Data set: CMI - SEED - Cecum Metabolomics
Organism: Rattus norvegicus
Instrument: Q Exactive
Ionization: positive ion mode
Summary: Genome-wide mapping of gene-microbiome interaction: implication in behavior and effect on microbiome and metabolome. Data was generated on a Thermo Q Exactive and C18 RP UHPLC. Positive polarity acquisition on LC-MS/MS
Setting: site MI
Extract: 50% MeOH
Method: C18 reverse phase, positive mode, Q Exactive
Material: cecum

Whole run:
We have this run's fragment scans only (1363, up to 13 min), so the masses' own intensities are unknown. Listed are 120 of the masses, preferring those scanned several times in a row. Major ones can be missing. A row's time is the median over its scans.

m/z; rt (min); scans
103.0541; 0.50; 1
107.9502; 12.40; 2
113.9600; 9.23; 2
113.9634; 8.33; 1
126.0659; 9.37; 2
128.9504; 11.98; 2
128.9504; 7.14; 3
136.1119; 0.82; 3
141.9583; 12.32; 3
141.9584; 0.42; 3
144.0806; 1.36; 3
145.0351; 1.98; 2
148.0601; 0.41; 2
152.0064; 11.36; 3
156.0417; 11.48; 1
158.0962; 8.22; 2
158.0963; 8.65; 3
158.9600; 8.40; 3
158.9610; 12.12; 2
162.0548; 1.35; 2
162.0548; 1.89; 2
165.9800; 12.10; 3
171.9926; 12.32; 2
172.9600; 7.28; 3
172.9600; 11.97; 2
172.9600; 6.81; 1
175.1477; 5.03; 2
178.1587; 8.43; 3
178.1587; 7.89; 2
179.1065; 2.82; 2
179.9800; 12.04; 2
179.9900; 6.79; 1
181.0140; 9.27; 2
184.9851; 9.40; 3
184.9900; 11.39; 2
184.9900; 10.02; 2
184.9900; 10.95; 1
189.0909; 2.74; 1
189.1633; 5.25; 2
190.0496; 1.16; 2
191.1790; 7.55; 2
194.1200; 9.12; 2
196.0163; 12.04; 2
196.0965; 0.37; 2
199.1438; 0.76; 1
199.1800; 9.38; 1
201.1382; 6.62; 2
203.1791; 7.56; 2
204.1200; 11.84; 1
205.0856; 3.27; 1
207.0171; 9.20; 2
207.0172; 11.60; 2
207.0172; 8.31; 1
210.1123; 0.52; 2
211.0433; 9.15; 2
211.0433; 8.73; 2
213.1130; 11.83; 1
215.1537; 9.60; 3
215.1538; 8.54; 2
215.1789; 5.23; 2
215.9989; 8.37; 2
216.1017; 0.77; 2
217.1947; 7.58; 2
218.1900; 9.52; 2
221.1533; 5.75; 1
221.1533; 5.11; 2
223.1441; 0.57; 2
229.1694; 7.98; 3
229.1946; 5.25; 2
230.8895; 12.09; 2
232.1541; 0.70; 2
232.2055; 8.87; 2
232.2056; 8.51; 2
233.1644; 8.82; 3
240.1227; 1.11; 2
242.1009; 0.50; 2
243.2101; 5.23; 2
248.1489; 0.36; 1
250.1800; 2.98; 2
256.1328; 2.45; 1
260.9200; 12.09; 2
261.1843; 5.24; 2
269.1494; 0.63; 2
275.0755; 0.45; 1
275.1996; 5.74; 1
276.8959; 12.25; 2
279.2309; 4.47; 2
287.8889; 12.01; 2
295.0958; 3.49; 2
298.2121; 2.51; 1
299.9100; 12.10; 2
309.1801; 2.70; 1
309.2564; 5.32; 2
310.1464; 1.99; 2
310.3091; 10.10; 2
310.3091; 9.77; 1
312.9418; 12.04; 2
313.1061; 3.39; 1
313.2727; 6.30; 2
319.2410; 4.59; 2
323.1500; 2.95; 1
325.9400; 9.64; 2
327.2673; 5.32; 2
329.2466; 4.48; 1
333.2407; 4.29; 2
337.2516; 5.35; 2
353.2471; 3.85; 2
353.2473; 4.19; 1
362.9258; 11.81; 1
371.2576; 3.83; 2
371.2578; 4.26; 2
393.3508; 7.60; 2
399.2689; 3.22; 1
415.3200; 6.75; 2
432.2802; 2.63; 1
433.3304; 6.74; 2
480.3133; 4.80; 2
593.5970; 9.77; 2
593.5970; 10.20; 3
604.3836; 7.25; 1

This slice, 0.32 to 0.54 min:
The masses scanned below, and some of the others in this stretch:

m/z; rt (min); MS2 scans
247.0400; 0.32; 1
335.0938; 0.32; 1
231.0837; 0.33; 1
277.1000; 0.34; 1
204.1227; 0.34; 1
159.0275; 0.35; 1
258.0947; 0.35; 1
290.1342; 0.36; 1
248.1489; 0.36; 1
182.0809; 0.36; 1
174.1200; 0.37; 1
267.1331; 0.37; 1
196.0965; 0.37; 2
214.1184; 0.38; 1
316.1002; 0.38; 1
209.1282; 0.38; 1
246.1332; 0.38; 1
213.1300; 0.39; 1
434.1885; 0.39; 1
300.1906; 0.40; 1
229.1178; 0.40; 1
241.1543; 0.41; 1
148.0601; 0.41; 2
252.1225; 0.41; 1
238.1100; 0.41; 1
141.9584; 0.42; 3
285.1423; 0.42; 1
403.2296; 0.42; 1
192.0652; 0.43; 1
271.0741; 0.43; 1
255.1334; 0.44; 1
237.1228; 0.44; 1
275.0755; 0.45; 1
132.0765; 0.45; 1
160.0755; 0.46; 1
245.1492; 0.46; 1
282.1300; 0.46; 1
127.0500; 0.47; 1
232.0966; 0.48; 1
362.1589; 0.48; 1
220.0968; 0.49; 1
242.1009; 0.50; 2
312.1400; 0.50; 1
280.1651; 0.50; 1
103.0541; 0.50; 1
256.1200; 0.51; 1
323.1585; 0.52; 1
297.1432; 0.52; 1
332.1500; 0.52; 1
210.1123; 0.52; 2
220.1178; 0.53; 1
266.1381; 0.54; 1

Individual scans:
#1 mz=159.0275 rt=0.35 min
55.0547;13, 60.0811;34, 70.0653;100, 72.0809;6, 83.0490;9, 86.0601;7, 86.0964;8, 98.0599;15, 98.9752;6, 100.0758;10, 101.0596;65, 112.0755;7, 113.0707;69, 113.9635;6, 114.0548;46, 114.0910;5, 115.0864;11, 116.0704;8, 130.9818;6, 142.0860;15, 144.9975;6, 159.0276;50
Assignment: Best ion formula, uncertain: C5H4N4NaO+. May be an in-source fragment. Much of the strong signal is not assigned to this ion.

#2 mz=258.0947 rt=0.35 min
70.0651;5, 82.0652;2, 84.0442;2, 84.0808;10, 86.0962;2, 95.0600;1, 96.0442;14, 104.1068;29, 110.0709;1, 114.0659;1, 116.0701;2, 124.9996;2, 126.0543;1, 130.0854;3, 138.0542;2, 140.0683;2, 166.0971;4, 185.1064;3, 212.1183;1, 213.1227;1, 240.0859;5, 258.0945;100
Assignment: Best ion formula, uncertain: C9H17NNaO6+. This ion alone may not settle the call. (p = 0.64).
Peaks: 70.0651 C4H8N+ (loss of C5H9NaO6) | 82.0652 C5H8N+ (loss of C4H9NaO6) | 84.0442 C4H6NO+ (loss of C5H11NaO5) | 84.0808 C5H10N+ (loss of C4H7NaO6) | 86.0962 C5H12N+ (loss of C4H5NaO6) | 96.0442 C5H6NO+ | 104.1068 C5H14NO+ (loss of C4H3NaO5) | 116.0701 C5H10NO2+ (loss of C4H7NaO4) | 126.0543 C6H8NO2+ | 130.0854 C6H12NO2+ (loss of C3H5NaO4) | 138.0542 C7H8NO2+ | 140.0683 C5H11NNaO2+ (loss of C4H6O4) | 258.0945 C9H17NNaO6+ precursor

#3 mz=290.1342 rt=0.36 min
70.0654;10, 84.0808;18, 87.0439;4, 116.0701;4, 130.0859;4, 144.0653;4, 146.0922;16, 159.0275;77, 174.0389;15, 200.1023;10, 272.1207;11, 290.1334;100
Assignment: Best ion formula, uncertain: C11H20N3O6+. This scan alone may not settle the call. (p = 0.87).
Peaks: 70.0654 C4H8N+ | 84.0808 C5H10N+ | 87.0439 C4H7O2+ | 116.0701 C5H10NO2+ (loss of C6H10N2O4) | 130.0859 C6H12NO2+ (loss of C5H8N2O4) | 144.0653 C6H10NO3+ (loss of C5H10N2O3) | 146.0922 C5H12N3O2+ (loss of C6H8O4) | 159.0275 C4H5N3O4+• | 174.0389 C6H8NO5+ (loss of C5H12N2O) | 200.1023 C8H14N3O3+ (loss of C3H6O3) | 290.1334 C11H20N3O6+ precursor

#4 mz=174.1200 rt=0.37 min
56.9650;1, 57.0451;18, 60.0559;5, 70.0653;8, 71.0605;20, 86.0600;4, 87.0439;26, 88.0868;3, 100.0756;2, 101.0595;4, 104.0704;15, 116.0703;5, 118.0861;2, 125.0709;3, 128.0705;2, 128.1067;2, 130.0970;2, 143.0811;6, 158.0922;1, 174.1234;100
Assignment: By mass alone: 130.0970 C5H12N3O+.

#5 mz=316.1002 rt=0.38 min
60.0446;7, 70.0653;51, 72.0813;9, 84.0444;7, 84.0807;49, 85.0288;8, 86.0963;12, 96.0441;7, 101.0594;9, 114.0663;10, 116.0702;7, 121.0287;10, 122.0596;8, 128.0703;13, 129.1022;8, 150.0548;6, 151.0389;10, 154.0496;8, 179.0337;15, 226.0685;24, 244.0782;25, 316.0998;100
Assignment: Likely N-Acetylmuramic Acid, CC(=O)NC1C(O)OC(CO)C(O)C1OC(C)C(=O)O (C11H19NO8, [M+Na]+). (p = 0.75). Class: Organooxygen compounds.
Ranked candidates for C11H19NO8 [M+Na]+: N-Acetylmuramic Acid, CC(=O)NC1C(O)OC(CO)C(O)C1OC(C)C(=O)O: 86% | other: 14%
Peaks: 60.0446 C2H6NO+ | 70.0653 C4H8N+ | 72.0813 C4H10N+ | 84.0444 C4H6NO+ | 84.0807 C5H10N+ | 85.0288 C4H5O2+ | 86.0963 C5H12N+ | 96.0441 C5H6NO+ | 101.0594 C5H9O2+ | 116.0702 C5H10NO2+ | 121.0287 C7H5O2+ | 122.0596 C7H8NO+ | 128.0703 C6H10NO2+ (loss of C5H9NaO6) | 150.0548 C8H8NO2+ | 151.0389 C8H7O3+ | 154.0496 C7H8NO3+ | 179.0337 C9H7O4+ | 226.0685 C8H13NNaO5+ (loss of C3H6O3) | 244.0782 C8H15NNaO6+ (loss of C3H4O2) | 316.0998 C11H19NNaO8+ precursor

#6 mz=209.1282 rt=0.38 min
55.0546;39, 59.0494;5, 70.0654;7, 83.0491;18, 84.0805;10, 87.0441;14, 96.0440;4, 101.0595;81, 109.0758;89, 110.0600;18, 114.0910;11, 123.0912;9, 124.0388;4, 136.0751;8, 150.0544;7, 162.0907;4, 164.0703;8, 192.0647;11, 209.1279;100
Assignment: Best ion formula, uncertain: C11H17N2O2+. (p = 0.84).
Peaks: 55.0546 C4H7+ (loss of C7H10N2O2) | 59.0494 C3H7O+ (loss of C8H10N2O) | 70.0654 C4H8N+ (loss of C7H9NO2) | 83.0491 C5H7O+ (loss of C6H10N2O) | 84.0805 C5H10N+ (loss of C6H7NO2) | 87.0441 C4H7O2+ (loss of C7H10N2) | 96.0440 C5H6NO+ (loss of C6H11NO) | 101.0595 C5H9O2+ (loss of C6H8N2) | 109.0758 C6H9N2+ (loss of C5H8O2) | 110.0600 C6H8NO+ (loss of C5H9NO) | 114.0910 C6H12NO+ (loss of C5H5NO) | 123.0912 C7H11N2+ (loss of C4H6O2) | 124.0388 C6H6NO2+ (loss of C5H11N) | 136.0751 C8H10NO+ (loss of C3H7NO) | 150.0544 C8H8NO2+ (loss of C3H9N) | 162.0907 C10H12NO+ (loss of CH5NO) | 164.0703 C9H10NO2+ (loss of C2H7N) | 209.1279 C11H17N2O2+ precursor

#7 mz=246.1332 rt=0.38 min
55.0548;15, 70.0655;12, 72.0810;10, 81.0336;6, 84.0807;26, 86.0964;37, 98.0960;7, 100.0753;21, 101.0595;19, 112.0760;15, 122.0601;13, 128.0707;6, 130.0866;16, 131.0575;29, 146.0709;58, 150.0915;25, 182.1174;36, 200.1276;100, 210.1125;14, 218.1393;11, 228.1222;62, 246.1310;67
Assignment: Losses from the precursor: H2O to 228.1222, CH2O2 to 200.1276, CH2O2 + H2O to 182.1174, C6H10O5 to 84.0807. By mass alone: 146.0709 C8H8N3+, 130.0866 C6H12NO2+, 128.0707 C6H10NO2+, 112.0760 C6H10NO+, 101.0595 C5H9O2+, 100.0753 C5H10NO+, 98.0960 C6H12N+, 86.0964 C5H12N+, 84.0807 C5H10N+, 81.0336 C5H5O+, 72.0810 C4H10N+, 70.0655 C4H8N+, 55.0548 C4H7+.

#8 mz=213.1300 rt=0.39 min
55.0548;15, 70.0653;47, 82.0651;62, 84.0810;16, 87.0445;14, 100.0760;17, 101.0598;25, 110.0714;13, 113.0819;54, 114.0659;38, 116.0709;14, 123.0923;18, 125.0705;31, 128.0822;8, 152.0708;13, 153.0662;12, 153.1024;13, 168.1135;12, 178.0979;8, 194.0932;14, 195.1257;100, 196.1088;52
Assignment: By mass alone: 55.0548 C4H7+.

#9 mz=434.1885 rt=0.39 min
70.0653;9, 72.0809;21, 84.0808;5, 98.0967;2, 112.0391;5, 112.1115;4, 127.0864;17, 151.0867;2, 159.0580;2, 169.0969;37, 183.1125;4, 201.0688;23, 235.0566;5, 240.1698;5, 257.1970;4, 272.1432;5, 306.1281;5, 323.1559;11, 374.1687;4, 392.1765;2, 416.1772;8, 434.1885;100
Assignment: Ion C17H32N5O4S2+, likely [M+H]+ of C17H31N5O4S2; structure open. (p = 0.87). Class: Carboxylic acids and derivatives.
Peaks: 70.0653 C4H8N+ | 72.0809 C4H10N+ | 84.0808 C5H10N+ | 98.0967 C6H12N+ | 112.0391 C5H6NO2+ | 112.1115 C7H14N+ | 127.0864 C6H11N2O+ | 151.0867 C8H11N2O+ | 159.0580 C6H11N2OS+ | 169.0969 C8H13N2O2+ | 183.1125 C9H15N2O2+ | 240.1698 C12H22N3O2+ (loss of C5H10N2O2S2) | 257.1970 C12H25N4O2+ (loss of C5H7NO2S2) | 272.1432 C12H22N3O2S+ (loss of C5H10N2O2S) | 323.1559 C12H27N4O2S2+ (loss of C5H5NO2) | 392.1765 C15H30N5O3S2+ (loss of C2H2O) | 416.1772 C17H30N5O3S2+ (loss of H2O) | 434.1885 C17H32N5O4S2+ precursor

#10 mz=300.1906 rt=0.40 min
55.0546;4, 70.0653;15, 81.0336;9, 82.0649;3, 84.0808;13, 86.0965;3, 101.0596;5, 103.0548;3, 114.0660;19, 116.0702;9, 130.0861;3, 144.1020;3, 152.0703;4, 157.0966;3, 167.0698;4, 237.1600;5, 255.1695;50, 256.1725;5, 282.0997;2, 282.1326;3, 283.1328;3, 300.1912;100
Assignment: Losses from the precursor: CH3NO to 255.1695. By mass alone: 152.0703 C8H10NO2+, 144.1020 C7H14NO2+, 130.0861 C6H12NO2+, 116.0702 C5H10NO2+, 114.0660 C4H8N3O+, 101.0596 C5H9O2+, 86.0965 C5H12N+, 84.0808 C5H10N+, 82.0649 C5H8N+, 81.0336 C5H5O+, 70.0653 C4H8N+, 55.0546 C4H7+. Ranked ion formulas (unconfirmed): C14H26N3O4+ 0.32.

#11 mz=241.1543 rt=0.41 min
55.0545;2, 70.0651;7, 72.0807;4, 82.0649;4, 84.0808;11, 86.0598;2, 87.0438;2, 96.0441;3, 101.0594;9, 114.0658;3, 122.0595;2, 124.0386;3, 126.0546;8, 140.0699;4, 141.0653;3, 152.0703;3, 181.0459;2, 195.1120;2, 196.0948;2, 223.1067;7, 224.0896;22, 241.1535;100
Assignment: Best ion formula, uncertain: C12H21N2O3+. This scan alone may not settle the call. (p = 0.76).
Peaks: 55.0545 C4H7+ (loss of C8H14N2O3) | 70.0651 C4H8N+ (loss of C8H13NO3) | 72.0807 C4H10N+ (loss of C8H11NO3) | 82.0649 C5H8N+ (loss of C7H13NO3) | 84.0808 C5H10N+ (loss of C7H11NO3) | 86.0598 C4H8NO+ (loss of C8H13NO2) | 87.0438 C4H7O2+ (loss of C8H14N2O) | 96.0441 C5H6NO+ (loss of C7H15NO2) | 101.0594 C5H9O2+ (loss of C7H12N2O) | 122.0595 C7H8NO+ (loss of C5H13NO2) | 124.0386 C6H6NO2+ (loss of C6H15NO) | 126.0546 C6H8NO2+ (loss of C6H13NO) | 140.0699 C7H10NO2+ (loss of C5H11NO) | 141.0653 C6H9N2O2+ (loss of C6H12O) | 152.0703 C8H10NO2+ (loss of C4H11NO) | 195.1120 C10H15N2O2+ (loss of C2H6O) | 241.1535 C12H21N2O3+ precursor

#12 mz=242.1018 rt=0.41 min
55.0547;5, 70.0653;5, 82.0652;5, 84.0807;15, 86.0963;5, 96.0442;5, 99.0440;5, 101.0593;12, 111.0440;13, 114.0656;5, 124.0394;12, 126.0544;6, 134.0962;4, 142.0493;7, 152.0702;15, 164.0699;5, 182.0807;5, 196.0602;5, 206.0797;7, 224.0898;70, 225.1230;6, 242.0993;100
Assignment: By mass alone: 152.0702 C8H10NO2+, 142.0493 C6H8NO3+, 134.0962 C9H12N+, 124.0394 C6H6NO2+, 114.0656 C4H8N3O+, 111.0440 C6H7O2+, 101.0593 C5H9O2+, 99.0440 C5H7O2+, 96.0442 C5H6NO+, 86.0963 C5H12N+, 84.0807 C5H10N+, 82.0652 C5H8N+, 70.0653 C4H8N+, 55.0547 C4H7+.

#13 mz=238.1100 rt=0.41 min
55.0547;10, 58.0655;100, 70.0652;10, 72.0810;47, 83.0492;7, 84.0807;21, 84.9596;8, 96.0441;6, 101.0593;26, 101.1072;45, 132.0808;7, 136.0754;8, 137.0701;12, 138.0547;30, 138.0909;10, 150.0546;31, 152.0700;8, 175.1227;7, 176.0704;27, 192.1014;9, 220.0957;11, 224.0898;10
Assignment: By mass alone: 132.0808 C9H10N+, 101.0593 C5H9O2+, 84.0807 C5H10N+, 72.0810 C4H10N+, 70.0652 C4H8N+, 58.0655 C3H8N+, 55.0547 C4H7+. Ranked ion formulas (unconfirmed): C12H17ClN3+ 0.23.

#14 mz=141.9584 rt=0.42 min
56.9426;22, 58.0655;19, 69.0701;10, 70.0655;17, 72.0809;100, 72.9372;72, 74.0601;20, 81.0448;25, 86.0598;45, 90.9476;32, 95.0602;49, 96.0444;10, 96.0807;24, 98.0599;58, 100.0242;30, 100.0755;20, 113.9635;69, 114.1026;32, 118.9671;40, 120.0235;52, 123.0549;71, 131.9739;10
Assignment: Reads as iron adduct ion (FeC3H4NO2+). This scan alone may not settle the call. (p = 0.94)

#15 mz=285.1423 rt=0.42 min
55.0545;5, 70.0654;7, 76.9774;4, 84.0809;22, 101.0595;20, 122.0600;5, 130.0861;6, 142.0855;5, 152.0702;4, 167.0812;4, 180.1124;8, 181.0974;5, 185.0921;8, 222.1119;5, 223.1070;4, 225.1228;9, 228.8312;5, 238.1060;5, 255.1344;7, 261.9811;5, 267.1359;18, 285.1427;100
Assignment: Best ion formula, uncertain: C11H22N2NaO5+. This ion alone may not settle the call. (p = 0.77).
Peaks: 55.0545 C4H7+ | 70.0654 C4H8N+ | 84.0809 C5H10N+ | 101.0595 C5H9O2+ (loss of C6H13N2NaO3) | 122.0600 C7H8NO+ | 130.0861 C6H12NO2+ (loss of C5H10NNaO3) | 142.0855 C7H12NO2+ (loss of C4H10NNaO3) | 152.0702 C8H10NO2+ | 167.0812 C8H11N2O2+ | 181.0974 C9H13N2O2+ | 185.0921 C8H13N2O3+ | 225.1228 C11H17N2O3+ | 285.1427 C11H22N2NaO5+ precursor

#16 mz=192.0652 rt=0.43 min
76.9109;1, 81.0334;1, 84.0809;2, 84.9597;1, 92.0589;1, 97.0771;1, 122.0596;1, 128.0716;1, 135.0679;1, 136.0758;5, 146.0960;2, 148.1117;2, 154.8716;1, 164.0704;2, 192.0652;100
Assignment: The ion is C10H10NO3+.

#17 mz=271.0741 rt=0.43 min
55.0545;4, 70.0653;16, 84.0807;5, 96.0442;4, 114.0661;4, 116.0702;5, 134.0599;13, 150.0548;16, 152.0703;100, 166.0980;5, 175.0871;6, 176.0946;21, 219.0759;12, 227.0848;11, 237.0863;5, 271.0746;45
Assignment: Best ion formula, uncertain: C11H15N2O4S+. (p = 0.72).
Ranked candidates for C11H14N2O4S [M+H]+: Cc1ncc(CO)c(C2NC(C(=O)O)CS2)c1O: 33% | other: 67%
Peaks: 55.0545 C4H7+ | 70.0653 C4H8N+ | 84.0807 C5H10N+ (loss of C6H5NO4S) | 96.0442 C5H6NO+ (loss of C6H9NO3S) | 116.0702 C5H10NO2+ (loss of C6H5NO2S) | 134.0599 C8H8NO+ (loss of C3H7NO3S) | 150.0548 C8H8NO2+ (loss of C3H7NO2S) | 152.0703 C8H10NO2+ (loss of C3H5NO2S) | 175.0871 C10H11N2O+ (loss of CH4O3S) | 176.0946 C10H12N2O+• | 219.0759 C11H11N2O3+ | 227.0848 C10H15N2O2S+ (loss of CO2) | 237.0863 C11H13N2O4+ (loss of H2S) | 271.0746 C11H15N2O4S+ precursor

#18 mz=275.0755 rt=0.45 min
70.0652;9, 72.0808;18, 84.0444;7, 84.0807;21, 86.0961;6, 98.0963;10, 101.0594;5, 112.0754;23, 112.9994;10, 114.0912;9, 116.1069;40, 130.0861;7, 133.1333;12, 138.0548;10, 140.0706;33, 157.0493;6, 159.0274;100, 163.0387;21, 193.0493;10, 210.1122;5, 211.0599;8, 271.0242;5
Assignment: Tentatively Deoxyinosine, O=c1[nH]cnc2c1ncn2C1CC(O)C(CO)O1 (C10H12N4O4, [M+Na]+). (p = 0.58).
Ranked candidates for C10H12N4O4 [M+Na]+: Deoxyinosine, O=c1[nH]cnc2c1ncn2C1CC(O)C(CO)O1: 58% | other: 42%
Peaks: 70.0652 C4H8N+ | 72.0808 C4H10N+ | 84.0444 C4H6NO+ (loss of C6H6N3NaO3) | 84.0807 C5H10N+ (loss of C5H2N3NaO4) | 101.0594 C5H9O2+ (loss of C5H3N4NaO2) | 112.0754 C6H10NO+ (loss of C4H2N3NaO3) | 138.0548 C7H8NO2+ (loss of C3H4N3NaO2) | 140.0706 C7H10NO2+ (loss of C3H2N3NaO2) | 157.0493 C7H9O4+ (loss of C3H3N4Na) | 159.0274 C5H4N4NaO+ (loss of C5H8O3)

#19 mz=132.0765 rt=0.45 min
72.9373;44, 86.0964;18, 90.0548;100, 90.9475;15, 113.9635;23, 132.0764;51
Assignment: Likely Creatine, CN(CC(=O)O)C(=N)N (C4H9N3O2, [M+H]+).

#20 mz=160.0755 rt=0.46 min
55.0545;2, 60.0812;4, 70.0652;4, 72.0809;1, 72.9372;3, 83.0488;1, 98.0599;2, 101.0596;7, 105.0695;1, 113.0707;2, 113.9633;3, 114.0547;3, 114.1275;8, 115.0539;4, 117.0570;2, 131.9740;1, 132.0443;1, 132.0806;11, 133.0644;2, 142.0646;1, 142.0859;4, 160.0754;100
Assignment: Ion C10H10NO+, likely [M+H]+ of C10H9NO; structure open.

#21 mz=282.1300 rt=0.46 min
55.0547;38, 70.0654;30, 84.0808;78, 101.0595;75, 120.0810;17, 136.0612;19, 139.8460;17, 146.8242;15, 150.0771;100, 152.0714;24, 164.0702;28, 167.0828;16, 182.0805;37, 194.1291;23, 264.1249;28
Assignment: By mass alone: 150.0771 C6H8N5+, 120.0810 C8H10N+, 101.0595 C5H9O2+, 84.0808 C5H10N+, 70.0654 C4H8N+, 55.0547 C4H7+.

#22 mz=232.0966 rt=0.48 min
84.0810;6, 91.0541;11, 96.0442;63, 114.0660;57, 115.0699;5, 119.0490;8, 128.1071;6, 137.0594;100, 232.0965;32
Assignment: Best ion formula, uncertain: C13H14NO3+. (p = 0.58).
Ranked candidates for C13H14NO3 [M]+: Oc1ccc[n+](CCc2ccc(O)c(O)c2)c1 (in silico): 18% | other: 82%
Peaks: 84.0810 C5H10N+ (loss of C8H4O3) | 91.0541 C7H7+ (loss of C6H7NO3) | 96.0442 C5H6NO+ (loss of C8H8O2) | 119.0490 C8H7O+ (loss of C5H7NO2) | 137.0594 C8H9O2+ (loss of C5H5NO) | 232.0965 C13H14NO3+ precursor

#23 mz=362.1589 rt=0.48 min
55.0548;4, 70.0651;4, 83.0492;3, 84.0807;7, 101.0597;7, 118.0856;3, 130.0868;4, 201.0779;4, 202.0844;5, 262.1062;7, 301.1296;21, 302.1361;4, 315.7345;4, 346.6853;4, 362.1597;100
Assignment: Ranked ion formulas (unconfirmed): C19H24NO6+ 0.87. Under C19H24NO6+: assigned ions: 262.1062 C14H16NO4+, 101.0597 C5H9O2+, 83.0492 C5H7O+, 55.0548 C4H7+.

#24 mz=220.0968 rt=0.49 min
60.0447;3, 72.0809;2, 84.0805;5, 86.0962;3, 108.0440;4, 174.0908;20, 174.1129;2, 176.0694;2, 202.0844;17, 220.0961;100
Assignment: Best ion formula, uncertain: C12H14NO3+. (p = 0.81).
Peaks: 60.0447 C2H6NO+ (loss of C10H8O2) | 72.0809 C4H10N+ (loss of C8H4O3) | 84.0805 C5H10N+ (loss of C7H4O3) | 108.0440 C6H6NO+ (loss of C6H8O2) | 174.0908 C11H12NO+ (loss of CH2O2) | 176.0694 C10H10NO2+ (loss of C2H4O) | 220.0961 C12H14NO3+ precursor

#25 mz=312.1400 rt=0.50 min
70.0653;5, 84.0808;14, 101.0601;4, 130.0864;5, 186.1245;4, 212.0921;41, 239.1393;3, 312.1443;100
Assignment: By mass alone: 130.0864 C6H12NO2+, 101.0601 C5H9O2+, 84.0808 C5H10N+, 70.0653 C4H8N+.

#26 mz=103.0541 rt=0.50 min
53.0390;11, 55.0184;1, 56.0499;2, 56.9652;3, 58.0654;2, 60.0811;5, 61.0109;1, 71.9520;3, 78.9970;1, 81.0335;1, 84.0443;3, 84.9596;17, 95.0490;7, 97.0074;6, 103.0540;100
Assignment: The ion is C8H7+. This scan alone may not settle the call.

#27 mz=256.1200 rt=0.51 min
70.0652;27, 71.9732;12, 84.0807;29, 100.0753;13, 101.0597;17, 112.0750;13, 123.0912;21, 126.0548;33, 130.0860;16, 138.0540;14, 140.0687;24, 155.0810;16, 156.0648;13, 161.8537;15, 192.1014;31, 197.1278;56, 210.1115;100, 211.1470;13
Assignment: By mass alone: 123.0912 C7H11N2+, 100.0753 C5H10NO+, 84.0807 C5H10N+, 70.0652 C4H8N+.

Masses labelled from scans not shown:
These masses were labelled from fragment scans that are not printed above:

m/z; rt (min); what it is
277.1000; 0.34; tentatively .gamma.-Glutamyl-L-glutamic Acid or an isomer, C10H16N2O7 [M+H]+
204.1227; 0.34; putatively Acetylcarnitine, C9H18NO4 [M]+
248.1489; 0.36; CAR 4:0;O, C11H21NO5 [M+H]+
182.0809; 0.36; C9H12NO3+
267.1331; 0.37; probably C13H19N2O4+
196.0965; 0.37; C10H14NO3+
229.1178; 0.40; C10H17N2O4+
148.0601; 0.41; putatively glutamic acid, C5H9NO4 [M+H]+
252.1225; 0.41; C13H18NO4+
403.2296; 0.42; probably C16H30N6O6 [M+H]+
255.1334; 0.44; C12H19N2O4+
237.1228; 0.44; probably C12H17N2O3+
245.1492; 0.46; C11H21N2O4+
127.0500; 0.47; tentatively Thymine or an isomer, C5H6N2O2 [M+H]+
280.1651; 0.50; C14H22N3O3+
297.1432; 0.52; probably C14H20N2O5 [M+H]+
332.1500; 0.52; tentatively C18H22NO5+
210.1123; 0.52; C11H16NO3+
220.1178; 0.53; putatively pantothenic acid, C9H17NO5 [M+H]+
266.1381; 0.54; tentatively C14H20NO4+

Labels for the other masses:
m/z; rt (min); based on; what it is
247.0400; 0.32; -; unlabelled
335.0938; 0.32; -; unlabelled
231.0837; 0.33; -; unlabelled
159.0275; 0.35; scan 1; tentatively C5H4N4NaO+ (the spectrum may be mixed)
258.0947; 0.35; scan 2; tentatively C9H17NNaO6+
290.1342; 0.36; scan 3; tentatively C11H20N3O6+
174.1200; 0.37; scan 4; unlabelled
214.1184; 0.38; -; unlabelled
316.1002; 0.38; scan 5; likely N-Acetylmuramic Acid, C11H19NO8 [M+Na]+
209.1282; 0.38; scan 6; tentatively C11H17N2O2+
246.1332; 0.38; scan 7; unlabelled
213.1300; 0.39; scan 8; unlabelled
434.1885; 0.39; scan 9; probably C17H31N5O4S2 [M+H]+
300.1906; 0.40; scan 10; unlabelled
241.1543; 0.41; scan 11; tentatively C12H21N2O3+
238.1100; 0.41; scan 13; unlabelled
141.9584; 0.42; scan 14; probably an iron adduct ion
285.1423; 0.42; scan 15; tentatively C11H22N2NaO5+
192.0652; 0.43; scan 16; probably C10H10NO3+
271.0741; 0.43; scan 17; tentatively C11H15N2O4S+
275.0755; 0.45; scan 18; tentatively Deoxyinosine, C10H12N4O4 [M+Na]+
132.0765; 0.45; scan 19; likely Creatine, C4H9N3O2 [M+H]+
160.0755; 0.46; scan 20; probably C10H9NO [M+H]+
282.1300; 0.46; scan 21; unlabelled
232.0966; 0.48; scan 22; tentatively C13H14NO3+
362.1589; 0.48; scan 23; unlabelled
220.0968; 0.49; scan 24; tentatively C12H14NO3+
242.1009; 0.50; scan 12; unlabelled
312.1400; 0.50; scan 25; unlabelled
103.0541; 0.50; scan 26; probably C8H7+
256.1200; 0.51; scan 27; unlabelled
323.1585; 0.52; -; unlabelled